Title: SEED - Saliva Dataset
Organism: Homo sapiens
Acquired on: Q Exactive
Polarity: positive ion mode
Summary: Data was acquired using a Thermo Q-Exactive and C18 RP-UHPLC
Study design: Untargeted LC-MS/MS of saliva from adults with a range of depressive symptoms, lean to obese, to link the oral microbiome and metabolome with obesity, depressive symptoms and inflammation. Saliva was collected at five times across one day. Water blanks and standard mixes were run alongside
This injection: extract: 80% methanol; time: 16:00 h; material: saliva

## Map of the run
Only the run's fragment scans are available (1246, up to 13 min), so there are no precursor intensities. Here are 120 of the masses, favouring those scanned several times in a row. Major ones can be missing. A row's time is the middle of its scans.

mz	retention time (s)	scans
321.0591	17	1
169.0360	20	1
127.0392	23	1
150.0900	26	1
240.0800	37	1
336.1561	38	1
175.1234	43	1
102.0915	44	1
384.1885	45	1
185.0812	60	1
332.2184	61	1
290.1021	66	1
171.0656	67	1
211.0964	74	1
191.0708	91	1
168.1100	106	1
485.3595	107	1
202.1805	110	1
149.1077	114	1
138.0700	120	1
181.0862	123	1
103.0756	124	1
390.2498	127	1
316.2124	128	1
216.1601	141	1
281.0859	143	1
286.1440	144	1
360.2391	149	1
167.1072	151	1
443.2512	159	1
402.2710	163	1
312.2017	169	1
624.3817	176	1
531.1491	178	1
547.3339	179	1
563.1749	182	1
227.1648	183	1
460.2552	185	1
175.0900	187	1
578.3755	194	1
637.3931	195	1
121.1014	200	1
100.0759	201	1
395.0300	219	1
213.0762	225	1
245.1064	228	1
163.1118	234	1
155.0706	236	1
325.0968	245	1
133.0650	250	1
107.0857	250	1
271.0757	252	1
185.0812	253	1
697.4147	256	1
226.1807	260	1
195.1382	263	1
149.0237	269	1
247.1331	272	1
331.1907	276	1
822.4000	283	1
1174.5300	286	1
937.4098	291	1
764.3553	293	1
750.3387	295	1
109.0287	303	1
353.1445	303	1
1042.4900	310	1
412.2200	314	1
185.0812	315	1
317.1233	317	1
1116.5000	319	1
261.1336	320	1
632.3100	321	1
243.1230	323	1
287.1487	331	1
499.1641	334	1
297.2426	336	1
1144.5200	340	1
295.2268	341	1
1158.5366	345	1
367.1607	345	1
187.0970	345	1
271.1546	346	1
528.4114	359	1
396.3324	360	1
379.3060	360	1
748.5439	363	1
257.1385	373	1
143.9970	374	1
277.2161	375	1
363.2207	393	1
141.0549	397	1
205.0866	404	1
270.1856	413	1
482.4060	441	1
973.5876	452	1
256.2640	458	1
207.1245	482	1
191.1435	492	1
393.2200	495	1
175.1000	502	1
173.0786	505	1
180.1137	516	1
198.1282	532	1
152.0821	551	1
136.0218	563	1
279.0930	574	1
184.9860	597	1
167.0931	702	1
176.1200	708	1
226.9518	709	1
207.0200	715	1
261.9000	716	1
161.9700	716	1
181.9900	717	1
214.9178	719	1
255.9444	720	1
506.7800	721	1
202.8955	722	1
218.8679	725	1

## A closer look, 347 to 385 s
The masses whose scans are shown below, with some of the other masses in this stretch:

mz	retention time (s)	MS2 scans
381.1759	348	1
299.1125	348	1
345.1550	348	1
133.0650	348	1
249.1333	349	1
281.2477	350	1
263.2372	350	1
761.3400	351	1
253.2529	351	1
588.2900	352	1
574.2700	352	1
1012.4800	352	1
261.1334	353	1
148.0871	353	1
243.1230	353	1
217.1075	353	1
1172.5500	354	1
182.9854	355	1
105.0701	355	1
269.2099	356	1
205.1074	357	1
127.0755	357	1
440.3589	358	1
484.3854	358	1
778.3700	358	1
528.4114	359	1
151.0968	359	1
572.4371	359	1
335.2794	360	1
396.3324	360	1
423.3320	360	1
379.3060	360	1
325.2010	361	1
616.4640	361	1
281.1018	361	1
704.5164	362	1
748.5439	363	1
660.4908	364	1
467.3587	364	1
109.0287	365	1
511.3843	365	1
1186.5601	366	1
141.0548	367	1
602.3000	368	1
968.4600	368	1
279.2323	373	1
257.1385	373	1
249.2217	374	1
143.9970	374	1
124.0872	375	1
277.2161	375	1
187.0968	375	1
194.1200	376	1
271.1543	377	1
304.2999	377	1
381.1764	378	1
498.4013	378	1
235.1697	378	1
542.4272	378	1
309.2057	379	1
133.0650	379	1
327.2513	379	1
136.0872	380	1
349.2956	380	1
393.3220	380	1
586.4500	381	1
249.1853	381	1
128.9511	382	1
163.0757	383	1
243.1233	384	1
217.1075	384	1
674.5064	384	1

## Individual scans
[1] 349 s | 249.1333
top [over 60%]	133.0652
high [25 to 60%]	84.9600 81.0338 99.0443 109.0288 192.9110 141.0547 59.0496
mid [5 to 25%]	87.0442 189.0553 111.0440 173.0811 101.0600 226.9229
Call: Ion formula probably C11H21O6+. (p = 0.61).
Fragment ions:
  173.0811 C8H13O4+ (loss of C3H8O2)
  133.0652 C9H9O+
  111.0440 C6H7O2+
  109.0288 C6H5O2+
  101.0600 C5H9O2+
  99.0443 C5H7O2+
  87.0442 C4H7O2+
  81.0338 C5H5O+
  59.0496 C3H7O+
Chance of each structure for C11H20O6 [M+H]+:
  CCOC(=O)C(C)(O)C(O)C1COC(C)(C)O1 0.38
  other 0.62

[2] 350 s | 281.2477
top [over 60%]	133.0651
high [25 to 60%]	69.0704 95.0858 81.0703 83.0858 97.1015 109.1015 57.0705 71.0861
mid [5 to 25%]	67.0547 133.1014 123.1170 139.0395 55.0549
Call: Ion formula C18H33O2+; adduct and structure open. (p = 1.00).
Fragment ions:
  133.1014 C10H13+
  123.1170 C9H15+
  109.1015 C8H13+
  97.1015 C7H13+
  95.0858 C7H11+
  83.0858 C6H11+
  81.0703 C6H9+
  71.0861 C5H11+
  69.0704 C5H9+
  67.0547 C5H7+
  57.0705 C4H9+
  55.0549 C4H7+

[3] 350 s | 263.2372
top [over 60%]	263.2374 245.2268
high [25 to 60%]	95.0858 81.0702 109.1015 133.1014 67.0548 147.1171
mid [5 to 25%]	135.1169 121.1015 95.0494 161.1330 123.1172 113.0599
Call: Ion formula C18H31O+; adduct and structure open. (p = 1.00). Likely class: Fatty Acyls.
Fragment ions:
  263.2374 C18H31O+ precursor
  245.2268 C18H29+ (loss of H2O)
  161.1330 C12H17+
  147.1171 C11H15+
  135.1169 C10H15+
  133.1014 C10H13+
  123.1172 C9H15+
  121.1015 C9H13+
  109.1015 C8H13+
  95.0858 C7H11+
  95.0494 C6H7O+
  81.0702 C6H9+
  67.0548 C5H7+

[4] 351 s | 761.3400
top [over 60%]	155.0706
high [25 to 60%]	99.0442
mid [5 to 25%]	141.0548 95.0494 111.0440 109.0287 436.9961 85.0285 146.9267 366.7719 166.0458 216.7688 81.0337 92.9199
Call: By mass alone: 155.0706 C8H11O3+, 109.0287 C6H5O2+, 99.0442 C5H7O2+, 95.0494 C6H7O+, 85.0285 C4H5O2+, 81.0337 C5H5O+.

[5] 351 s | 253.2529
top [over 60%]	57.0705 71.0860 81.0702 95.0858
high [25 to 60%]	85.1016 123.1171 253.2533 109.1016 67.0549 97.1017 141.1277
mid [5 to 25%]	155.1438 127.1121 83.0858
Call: Ion formula C17H33O+; adduct and structure open. (p = 1.00). Likely class: Fatty Acyls.
Fragment ions:
  253.2533 C17H33O+ precursor
  155.1438 C10H19O+ (loss of C7H14)
  141.1277 C9H17O+
  127.1121 C8H15O+
  123.1171 C9H15+
  109.1016 C8H13+
  97.1017 C7H13+
  95.0858 C7H11+
  85.1016 C6H13+
  83.0858 C6H11+
  81.0702 C6H9+
  71.0860 C5H11+
  67.0549 C5H7+
  57.0705 C4H9+

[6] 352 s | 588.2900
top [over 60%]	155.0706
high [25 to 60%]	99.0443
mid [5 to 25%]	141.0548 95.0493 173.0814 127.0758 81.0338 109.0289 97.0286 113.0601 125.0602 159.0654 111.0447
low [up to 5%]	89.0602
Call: Ion formula probably C24H46NO15+. (p = 0.67).
Fragment ions:
  173.0814 C8H13O4+
  159.0654 C7H11O4+
  155.0706 C8H11O3+
  141.0548 C7H9O3+
  127.0758 C7H11O2+
  125.0602 C7H9O2+
  113.0601 C6H9O2+
  111.0447 C6H7O2+
  109.0289 C6H5O2+
  99.0443 C5H7O2+
  97.0286 C5H5O2+
  95.0493 C6H7O+
  89.0602 C4H9O2+
  81.0338 C5H5O+

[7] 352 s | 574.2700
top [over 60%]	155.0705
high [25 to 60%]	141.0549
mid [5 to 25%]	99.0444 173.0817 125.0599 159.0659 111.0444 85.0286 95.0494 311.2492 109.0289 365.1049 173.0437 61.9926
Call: C23H44NO15+; most likely C23H40O15 as [M+NH4]+. No structure assigned. (p = 0.80).
Fragment ions:
  173.0817 C8H13O4+
  159.0659 C7H11O4+
  155.0705 C8H11O3+
  141.0549 C7H9O3+
  125.0599 C7H9O2+
  111.0444 C6H7O2+
  109.0289 C6H5O2+
  99.0444 C5H7O2+
  95.0494 C6H7O+
  85.0286 C4H5O2+

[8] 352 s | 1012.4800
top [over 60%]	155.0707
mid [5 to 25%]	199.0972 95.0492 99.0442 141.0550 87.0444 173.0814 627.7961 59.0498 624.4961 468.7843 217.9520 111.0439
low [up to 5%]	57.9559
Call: By mass alone: 155.0707 C8H11O3+, 141.0550 C7H9O3+, 99.0442 C5H7O2+, 87.0444 C4H7O2+, 59.0498 C3H7O+.

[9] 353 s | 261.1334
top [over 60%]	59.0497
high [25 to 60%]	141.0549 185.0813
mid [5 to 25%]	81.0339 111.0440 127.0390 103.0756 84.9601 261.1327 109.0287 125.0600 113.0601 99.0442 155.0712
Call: Ion formula probably C12H21O6+. (p = 0.72).
Fragment ions:
  261.1327 C12H21O6+ precursor
  185.0813 C9H13O4+ (loss of C3H8O2)
  155.0712 C8H11O3+
  141.0549 C7H9O3+
  127.0390 C6H7O3+
  125.0600 C7H9O2+
  113.0601 C6H9O2+
  111.0440 C6H7O2+
  109.0287 C6H5O2+
  103.0756 C5H11O2+
  99.0442 C5H7O2+
  81.0339 C5H5O+
  59.0497 C3H7O+

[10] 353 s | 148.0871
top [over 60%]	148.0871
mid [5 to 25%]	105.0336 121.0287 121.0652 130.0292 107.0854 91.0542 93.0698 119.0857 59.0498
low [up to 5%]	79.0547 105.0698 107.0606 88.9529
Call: Ion formula probably C8H10N3+. This spectrum alone may not be enough to confirm it.

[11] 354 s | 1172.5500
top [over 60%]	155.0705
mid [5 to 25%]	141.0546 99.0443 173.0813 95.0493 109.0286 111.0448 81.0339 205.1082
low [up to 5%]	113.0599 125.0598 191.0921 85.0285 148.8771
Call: By mass alone: 111.0448 C6H7O2+, 109.0286 C6H5O2+, 99.0443 C5H7O2+, 95.0493 C6H7O+, 81.0339 C5H5O+.

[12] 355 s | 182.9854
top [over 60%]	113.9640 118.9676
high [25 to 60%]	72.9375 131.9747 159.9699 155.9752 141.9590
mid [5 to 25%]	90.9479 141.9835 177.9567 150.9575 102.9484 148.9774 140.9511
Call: Reads as inorganic or metal-containing ion. (p = 0.80)

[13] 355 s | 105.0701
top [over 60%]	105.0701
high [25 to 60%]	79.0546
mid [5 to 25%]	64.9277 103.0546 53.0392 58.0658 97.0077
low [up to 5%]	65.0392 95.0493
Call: Ion formula C8H9+; adduct and structure open.

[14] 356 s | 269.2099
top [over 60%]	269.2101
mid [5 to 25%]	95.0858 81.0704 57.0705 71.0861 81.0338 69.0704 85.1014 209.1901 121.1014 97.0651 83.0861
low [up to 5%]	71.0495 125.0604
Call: Ion formula probably C14H30NaO3+. This ion alone may not settle the call. (p = 0.65).
Fragment ions:
  269.2101 C14H30NaO3+ precursor
  209.1901 C14H25O+
  121.1014 C9H13+
  97.0651 C6H9O+
  95.0858 C7H11+
  85.1014 C6H13+
  83.0861 C6H11+
  81.0704 C6H9+
  71.0861 C5H11+
  71.0495 C4H7O+
  69.0704 C5H9+
  57.0705 C4H9+

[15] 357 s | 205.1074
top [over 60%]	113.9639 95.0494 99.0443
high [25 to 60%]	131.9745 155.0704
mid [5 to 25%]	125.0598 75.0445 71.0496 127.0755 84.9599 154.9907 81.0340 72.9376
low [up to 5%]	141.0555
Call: Ion formula C9H17O5+; adduct and structure open. A better scan would help confirm this. (p = 0.97).
Fragment ions:
  155.0704 C8H11O3+
  141.0555 C7H9O3+
  127.0755 C7H11O2+ (loss of C2H6O3)
  125.0598 C7H9O2+
  99.0443 C5H7O2+
  95.0494 C6H7O+
  81.0340 C5H5O+
  75.0445 C3H7O2+
  71.0496 C4H7O+

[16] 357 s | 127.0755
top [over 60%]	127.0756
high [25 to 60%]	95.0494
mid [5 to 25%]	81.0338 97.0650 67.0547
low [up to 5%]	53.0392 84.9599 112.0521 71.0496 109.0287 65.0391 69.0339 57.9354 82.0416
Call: C7H11O2+; most likely C7H10O2 as [M+H]+. No structure assigned. (p = 0.75).
Fragment ions:
  127.0756 C7H11O2+ precursor
  97.0650 C6H9O+ (loss of CH2O)
  95.0494 C6H7O+ (loss of CH4O)
  81.0338 C5H5O+ (loss of C2H6O)
  71.0496 C4H7O+ (loss of C3H4O)
  69.0339 C4H5O+ (loss of C3H6O)
  67.0547 C5H7+ (loss of C2H4O2)
  65.0391 C5H5+ (loss of C2H6O2)
  53.0392 C4H5+ (loss of C3H6O2)

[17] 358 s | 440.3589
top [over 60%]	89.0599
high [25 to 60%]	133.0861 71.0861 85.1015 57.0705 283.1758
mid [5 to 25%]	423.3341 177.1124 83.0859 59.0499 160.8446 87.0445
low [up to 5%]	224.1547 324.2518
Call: [M+NH4]+ of C22H46O7; a weak lead is CCCCCCCCCCOCCOCCOCCOCCOCCOCCO or something close to it. (p = 0.62). Likely class: Organooxygen compounds.
Fragment ions:
  423.3341 C22H47O7+ (loss of NH3)
  283.1758 C12H27O7+
  177.1124 C8H17O4+
  133.0861 C6H13O3+
  89.0599 C4H9O2+
  87.0445 C4H7O2+
  85.1015 C6H13+
  83.0859 C6H11+
  71.0861 C5H11+
  59.0499 C3H7O+
  57.0705 C4H9+

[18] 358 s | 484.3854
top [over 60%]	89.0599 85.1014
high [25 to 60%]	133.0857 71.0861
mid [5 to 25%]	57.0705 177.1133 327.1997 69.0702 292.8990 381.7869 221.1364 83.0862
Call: [M+NH4]+ of C24H50O8; a weak lead is CCCCCCCCCCOCCOCCOCCOCCOCCOCCOCCO or something close to it. (p = 0.65). Likely class: Organooxygen compounds.
Fragment ions:
  177.1133 C8H17O4+
  133.0857 C6H13O3+
  89.0599 C4H9O2+
  85.1014 C6H13+
  83.0862 C6H11+
  71.0861 C5H11+
  69.0702 C5H9+
  57.0705 C4H9+

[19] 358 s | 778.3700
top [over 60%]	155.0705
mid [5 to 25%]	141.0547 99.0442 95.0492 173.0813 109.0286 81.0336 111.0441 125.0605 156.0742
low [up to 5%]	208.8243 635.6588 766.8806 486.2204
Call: Ion formula probably C32H60NO20+. (p = 0.66).
Fragment ions:
  173.0813 C8H13O4+
  155.0705 C8H11O3+
  141.0547 C7H9O3+
  125.0605 C7H9O2+
  111.0441 C6H7O2+
  109.0286 C6H5O2+
  99.0442 C5H7O2+
  95.0492 C6H7O+
  81.0336 C5H5O+

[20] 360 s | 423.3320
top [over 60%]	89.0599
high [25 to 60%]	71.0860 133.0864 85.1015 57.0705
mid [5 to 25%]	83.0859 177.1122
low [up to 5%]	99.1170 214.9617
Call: Appears at about the same time as scan 17, and together they fit one molecule, C22H46O7, as [M+NH4]+ there and [M+H]+ here. [M+H]+ of C22H46O7; a weak lead is CCCCCCCCCCOCCOCCOCCOCCOCCOCCO or something close to it. (p = 0.60). Likely class: Organooxygen compounds.
Fragment ions:
  177.1122 C8H17O4+
  133.0864 C6H13O3+
  89.0599 C4H9O2+
  85.1015 C6H13+
  83.0859 C6H11+
  71.0860 C5H11+
  57.0705 C4H9+

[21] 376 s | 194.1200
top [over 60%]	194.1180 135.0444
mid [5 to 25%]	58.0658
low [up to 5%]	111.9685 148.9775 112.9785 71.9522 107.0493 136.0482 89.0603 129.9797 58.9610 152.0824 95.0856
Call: C11H16NO2+; most likely C11H15NO2 as [M+H]+. No structure assigned. (p = 0.86).
Fragment ions:
  194.1180 C11H16NO2+ precursor
  135.0444 C8H7O2+ (loss of C3H9N)
  58.0658 C3H8N+
Chance of each structure for C11H15NO2 [M+H]+:
  Butyl 4-aminobenzoate, CCCCOC(=O)c1ccc(N)cc1 0.35
  pentyl pyridine-4-carboxylate, CCCCCOC(=O)c1ccncc1 0.04
  other 0.61

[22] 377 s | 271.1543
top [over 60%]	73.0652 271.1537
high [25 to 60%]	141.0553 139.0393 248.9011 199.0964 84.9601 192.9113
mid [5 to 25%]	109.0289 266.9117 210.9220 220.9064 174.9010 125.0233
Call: By mass alone: 141.0553 C7H9O3+, 139.0393 C7H7O3+, 109.0289 C6H5O2+, 73.0652 C4H9O+. Ranked ion formulas (unconfirmed): C14H23O5+, score 0.13.

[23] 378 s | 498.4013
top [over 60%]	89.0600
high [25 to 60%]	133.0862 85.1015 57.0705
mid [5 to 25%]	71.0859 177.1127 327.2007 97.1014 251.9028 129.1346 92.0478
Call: [M+NH4]+ of C25H52O8; a weak lead is CCCCCCCCCCCOCCOCCOCCOCCOCCOCCOCCO or something close to it. (p = 0.69). Likely class: Organooxygen compounds.
Fragment ions:
  327.2007 C14H31O8+
  177.1127 C8H17O4+
  133.0862 C6H13O3+
  97.1014 C7H13+
  89.0600 C4H9O2+
  85.1015 C6H13+
  71.0859 C5H11+
  57.0705 C4H9+

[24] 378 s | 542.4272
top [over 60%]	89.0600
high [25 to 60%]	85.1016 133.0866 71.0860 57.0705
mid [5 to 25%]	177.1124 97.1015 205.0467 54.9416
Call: [M+NH4]+ of C27H56O9; a weak lead is CCCCCCCCCCCOCCOCCOCCOCCOCCOCCOCCOCCO or something close to it. (p = 0.60). Likely class: Organooxygen compounds.
Fragment ions:
  177.1124 C8H17O4+
  133.0866 C6H13O3+
  97.1015 C7H13+
  89.0600 C4H9O2+
  85.1016 C6H13+
  71.0860 C5H11+
  57.0705 C4H9+

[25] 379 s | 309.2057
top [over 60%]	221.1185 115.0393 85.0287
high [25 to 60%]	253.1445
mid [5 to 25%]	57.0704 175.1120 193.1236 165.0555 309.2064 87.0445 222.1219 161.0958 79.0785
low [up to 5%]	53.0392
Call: C18H29O4+; most likely C18H28O4 as [M+H]+. No structure assigned. (p = 0.82).
Fragment ions:
  309.2064 C18H29O4+ precursor
  253.1445 C14H21O4+ (loss of C4H8)
  221.1185 C13H17O3+ (loss of C5H12O)
  193.1236 C12H17O2+
  175.1120 C12H15O+
  165.0555 C9H9O3+
  161.0958 C11H13O+
  115.0393 C5H7O3+
  87.0445 C4H7O2+
  85.0287 C4H5O2+
  57.0704 C4H9+
  53.0392 C4H5+

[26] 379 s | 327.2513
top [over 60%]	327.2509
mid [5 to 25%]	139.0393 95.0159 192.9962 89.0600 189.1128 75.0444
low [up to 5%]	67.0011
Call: Ion formula probably C17H36NaO4+. This ion alone may not settle the call.

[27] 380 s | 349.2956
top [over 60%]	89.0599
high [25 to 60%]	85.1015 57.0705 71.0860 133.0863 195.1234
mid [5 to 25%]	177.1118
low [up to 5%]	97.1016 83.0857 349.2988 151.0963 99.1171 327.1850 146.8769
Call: [M+H]+ of C19H40O5; probably 2-[2-[2-(2-undecoxyethoxy)ethoxy]ethoxy]ethanol, CCCCCCCCCCCOCCOCCOCCOCCO or a near isomer. (p = 0.72). Likely class: Organooxygen compounds.
Fragment ions:
  349.2988 C19H41O5+ precursor
  195.1234 C8H19O5+
  97.1016 C7H13+
  85.1015 C6H13+
  83.0857 C6H11+
  71.0860 C5H11+
  57.0705 C4H9+

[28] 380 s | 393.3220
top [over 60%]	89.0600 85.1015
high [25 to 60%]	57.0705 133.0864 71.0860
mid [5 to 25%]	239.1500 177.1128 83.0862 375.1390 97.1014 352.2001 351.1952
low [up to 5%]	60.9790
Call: [M+H]+ of C21H44O6; probably 2-[2-[2-[2-(2-undecoxyethoxy)ethoxy]ethoxy]ethoxy]ethanol, CCCCCCCCCCCOCCOCCOCCOCCOCCO or a near isomer. (p = 0.71).
Fragment ions:
  239.1500 C10H23O6+
  97.1014 C7H13+
  85.1015 C6H13+
  83.0862 C6H11+
  71.0860 C5H11+
  57.0705 C4H9+

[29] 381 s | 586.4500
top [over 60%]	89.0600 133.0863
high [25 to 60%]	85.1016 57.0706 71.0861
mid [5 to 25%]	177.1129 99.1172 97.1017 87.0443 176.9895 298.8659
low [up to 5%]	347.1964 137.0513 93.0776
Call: [M+NH4]+ of C29H60O10; a weak lead is CCCCCCCCCCCOCCOCCOCCOCCOCCOCCOCCOCCOCCO or something close to it. (p = 0.52).
Fragment ions:
  177.1129 C8H17O4+
  133.0863 C6H13O3+
  99.1172 C7H15+
  97.1017 C7H13+
  89.0600 C4H9O2+
  87.0443 C4H7O2+
  85.1016 C6H13+
  71.0861 C5H11+
  57.0706 C4H9+

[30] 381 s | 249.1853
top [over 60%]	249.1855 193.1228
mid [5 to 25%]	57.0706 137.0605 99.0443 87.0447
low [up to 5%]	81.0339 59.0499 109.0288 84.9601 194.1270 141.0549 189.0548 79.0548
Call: [M+H]+ of C16H24O2; a weak lead is 3',5'-Bis(tert-butyl)-4'-hydroxyacetophenone, CC(=O)c1cc(C(C)(C)C)c(O)c(C(C)(C)C)c1 or something close to it. (p = 0.53).
Fragment ions:
  249.1855 C16H25O2+ precursor
  193.1228 C12H17O2+ (loss of C4H8)
  137.0605 C8H9O2+
  109.0288 C6H5O2+
  99.0443 C5H7O2+
  87.0447 C4H7O2+
  81.0339 C5H5O+
  79.0548 C6H7+
  59.0499 C3H7O+
  57.0706 C4H9+
Chance of each structure for C16H24O2 [M+H]+:
  3',5'-Bis(tert-butyl)-4'-hydroxyacetophenone, CC(=O)c1cc(C(C)(C)C)c(O)c(C(C)(C)C)c1 0.42
  other 0.58

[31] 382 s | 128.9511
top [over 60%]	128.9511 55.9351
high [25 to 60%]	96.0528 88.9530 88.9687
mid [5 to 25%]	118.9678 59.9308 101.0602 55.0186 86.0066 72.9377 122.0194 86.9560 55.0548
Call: Reads as inorganic or metal-containing ion. A better scan would help confirm this. (p = 0.78)

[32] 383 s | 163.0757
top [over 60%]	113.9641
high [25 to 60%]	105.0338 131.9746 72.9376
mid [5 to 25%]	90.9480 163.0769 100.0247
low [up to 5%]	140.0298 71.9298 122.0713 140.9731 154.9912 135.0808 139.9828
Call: Ion formula C10H11O2+; adduct and structure open. Much of the strong signal is not assigned to this ion.

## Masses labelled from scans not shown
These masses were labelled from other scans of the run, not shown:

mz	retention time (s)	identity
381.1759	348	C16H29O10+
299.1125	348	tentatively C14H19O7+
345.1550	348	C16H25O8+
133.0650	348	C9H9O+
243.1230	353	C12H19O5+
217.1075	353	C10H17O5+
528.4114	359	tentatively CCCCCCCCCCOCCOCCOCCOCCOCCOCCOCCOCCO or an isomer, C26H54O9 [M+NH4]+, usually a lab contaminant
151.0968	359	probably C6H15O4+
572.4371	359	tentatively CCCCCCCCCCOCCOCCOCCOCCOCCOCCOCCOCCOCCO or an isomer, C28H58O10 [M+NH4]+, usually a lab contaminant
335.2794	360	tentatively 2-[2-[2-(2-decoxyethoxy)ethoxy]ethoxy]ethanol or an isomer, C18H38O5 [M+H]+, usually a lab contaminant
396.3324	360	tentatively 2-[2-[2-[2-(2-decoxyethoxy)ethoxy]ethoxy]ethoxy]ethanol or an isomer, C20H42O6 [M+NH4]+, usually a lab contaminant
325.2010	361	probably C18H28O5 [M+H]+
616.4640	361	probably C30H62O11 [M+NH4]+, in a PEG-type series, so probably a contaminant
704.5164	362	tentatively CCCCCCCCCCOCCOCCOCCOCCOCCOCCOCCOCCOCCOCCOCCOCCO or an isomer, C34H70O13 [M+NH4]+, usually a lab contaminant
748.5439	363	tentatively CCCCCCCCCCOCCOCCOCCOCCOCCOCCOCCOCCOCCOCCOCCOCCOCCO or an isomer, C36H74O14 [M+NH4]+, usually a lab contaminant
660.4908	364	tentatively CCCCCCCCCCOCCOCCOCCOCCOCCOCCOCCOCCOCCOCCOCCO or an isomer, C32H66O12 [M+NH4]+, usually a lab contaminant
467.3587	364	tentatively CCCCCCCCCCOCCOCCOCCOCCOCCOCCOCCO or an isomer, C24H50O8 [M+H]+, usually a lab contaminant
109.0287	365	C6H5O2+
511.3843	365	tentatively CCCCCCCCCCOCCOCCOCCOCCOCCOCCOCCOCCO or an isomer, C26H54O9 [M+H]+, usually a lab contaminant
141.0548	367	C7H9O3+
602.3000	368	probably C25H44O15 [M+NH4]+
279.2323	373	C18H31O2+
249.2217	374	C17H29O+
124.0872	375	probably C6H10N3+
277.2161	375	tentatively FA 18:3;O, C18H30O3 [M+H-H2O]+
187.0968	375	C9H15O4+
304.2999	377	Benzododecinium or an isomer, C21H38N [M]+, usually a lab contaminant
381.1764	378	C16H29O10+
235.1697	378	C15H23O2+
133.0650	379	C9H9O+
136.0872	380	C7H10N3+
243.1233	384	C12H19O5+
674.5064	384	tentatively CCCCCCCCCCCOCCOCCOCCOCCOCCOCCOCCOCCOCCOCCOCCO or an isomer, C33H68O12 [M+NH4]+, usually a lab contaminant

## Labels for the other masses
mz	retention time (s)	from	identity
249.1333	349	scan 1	tentatively C11H21O6+
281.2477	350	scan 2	C18H33O2+
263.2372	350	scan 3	C18H31O+
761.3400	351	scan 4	no label
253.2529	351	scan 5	C17H33O+
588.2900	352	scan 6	tentatively C24H46NO15+
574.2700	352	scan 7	probably C23H40O15 [M+NH4]+
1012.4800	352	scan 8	no label
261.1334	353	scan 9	tentatively C12H21O6+
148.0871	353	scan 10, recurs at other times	tentatively C8H10N3+ (perhaps background, or a peak's tail)
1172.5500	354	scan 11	no label
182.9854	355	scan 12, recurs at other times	probably an inorganic or metal-containing ion (perhaps background, or a peak's tail)
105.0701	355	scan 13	probably C8H9+
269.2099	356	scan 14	tentatively C14H30NaO3+
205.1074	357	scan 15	probably C9H17O5+
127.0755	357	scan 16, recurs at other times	probably C7H10O2 [M+H]+ (perhaps background, or a peak's tail)
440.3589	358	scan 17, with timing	probably [M+NH4]+ of the molecule that gives 423.3320 (tentatively CCCCCCCCCCOCCOCCOCCOCCOCCOCCO or an isomer), usually a lab contaminant
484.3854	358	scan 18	tentatively CCCCCCCCCCOCCOCCOCCOCCOCCOCCOCCO or an isomer, C24H50O8 [M+NH4]+, usually a lab contaminant
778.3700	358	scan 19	tentatively C32H60NO20+
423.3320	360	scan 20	tentatively CCCCCCCCCCOCCOCCOCCOCCOCCOCCO or an isomer, C22H46O7 [M+H]+, usually a lab contaminant
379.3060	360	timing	probably [M+H]+ of the molecule that gives 396.3324 (C20H42O6), usually a lab contaminant
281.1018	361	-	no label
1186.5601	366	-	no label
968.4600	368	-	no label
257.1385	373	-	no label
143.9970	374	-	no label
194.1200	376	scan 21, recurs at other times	probably C11H15NO2 [M+H]+ (perhaps background, or a peak's tail)
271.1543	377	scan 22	no label
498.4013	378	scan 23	tentatively CCCCCCCCCCCOCCOCCOCCOCCOCCOCCOCCO or an isomer, C25H52O8 [M+NH4]+, usually a lab contaminant
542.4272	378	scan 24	tentatively CCCCCCCCCCCOCCOCCOCCOCCOCCOCCOCCOCCO or an isomer, C27H56O9 [M+NH4]+, usually a lab contaminant
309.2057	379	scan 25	probably C18H28O4 [M+H]+
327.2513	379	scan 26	tentatively C17H36NaO4+
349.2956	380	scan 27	likely 2-[2-[2-(2-undecoxyethoxy)ethoxy]ethoxy]ethanol or an isomer, C19H40O5 [M+H]+, usually a lab contaminant
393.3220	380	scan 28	likely 2-[2-[2-[2-(2-undecoxyethoxy)ethoxy]ethoxy]ethoxy]ethanol or an isomer, C21H44O6 [M+H]+, usually a lab contaminant
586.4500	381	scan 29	tentatively CCCCCCCCCCCOCCOCCOCCOCCOCCOCCOCCOCCOCCO or an isomer, C29H60O10 [M+NH4]+, usually a lab contaminant
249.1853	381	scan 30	tentatively 3',5'-Bis(tert-butyl)-4'-hydroxyacetophenone or an isomer, C16H24O2 [M+H]+, usually a lab contaminant
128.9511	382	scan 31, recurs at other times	probably an inorganic or metal-containing ion (perhaps background, or a peak's tail)
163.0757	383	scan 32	probably C10H11O2+ (the spectrum may be mixed)
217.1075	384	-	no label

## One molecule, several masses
- At 360 s, 2 masses probably come from one molecule, tentatively 2-[2-[2-[2-(2-decoxyethoxy)ethoxy]ethoxy]ethoxy]ethanol or an isomer (C20H42O6), usually a lab contaminant: 396.3324 [M+NH4]+ and 379.3060 [M+H]+.
- At 360 s, 2 masses probably come from one molecule, tentatively CCCCCCCCCCOCCOCCOCCOCCOCCOCCO or an isomer (C22H46O7), usually a lab contaminant: 423.3320 [M+H]+ and 440.3589 [M+NH4]+.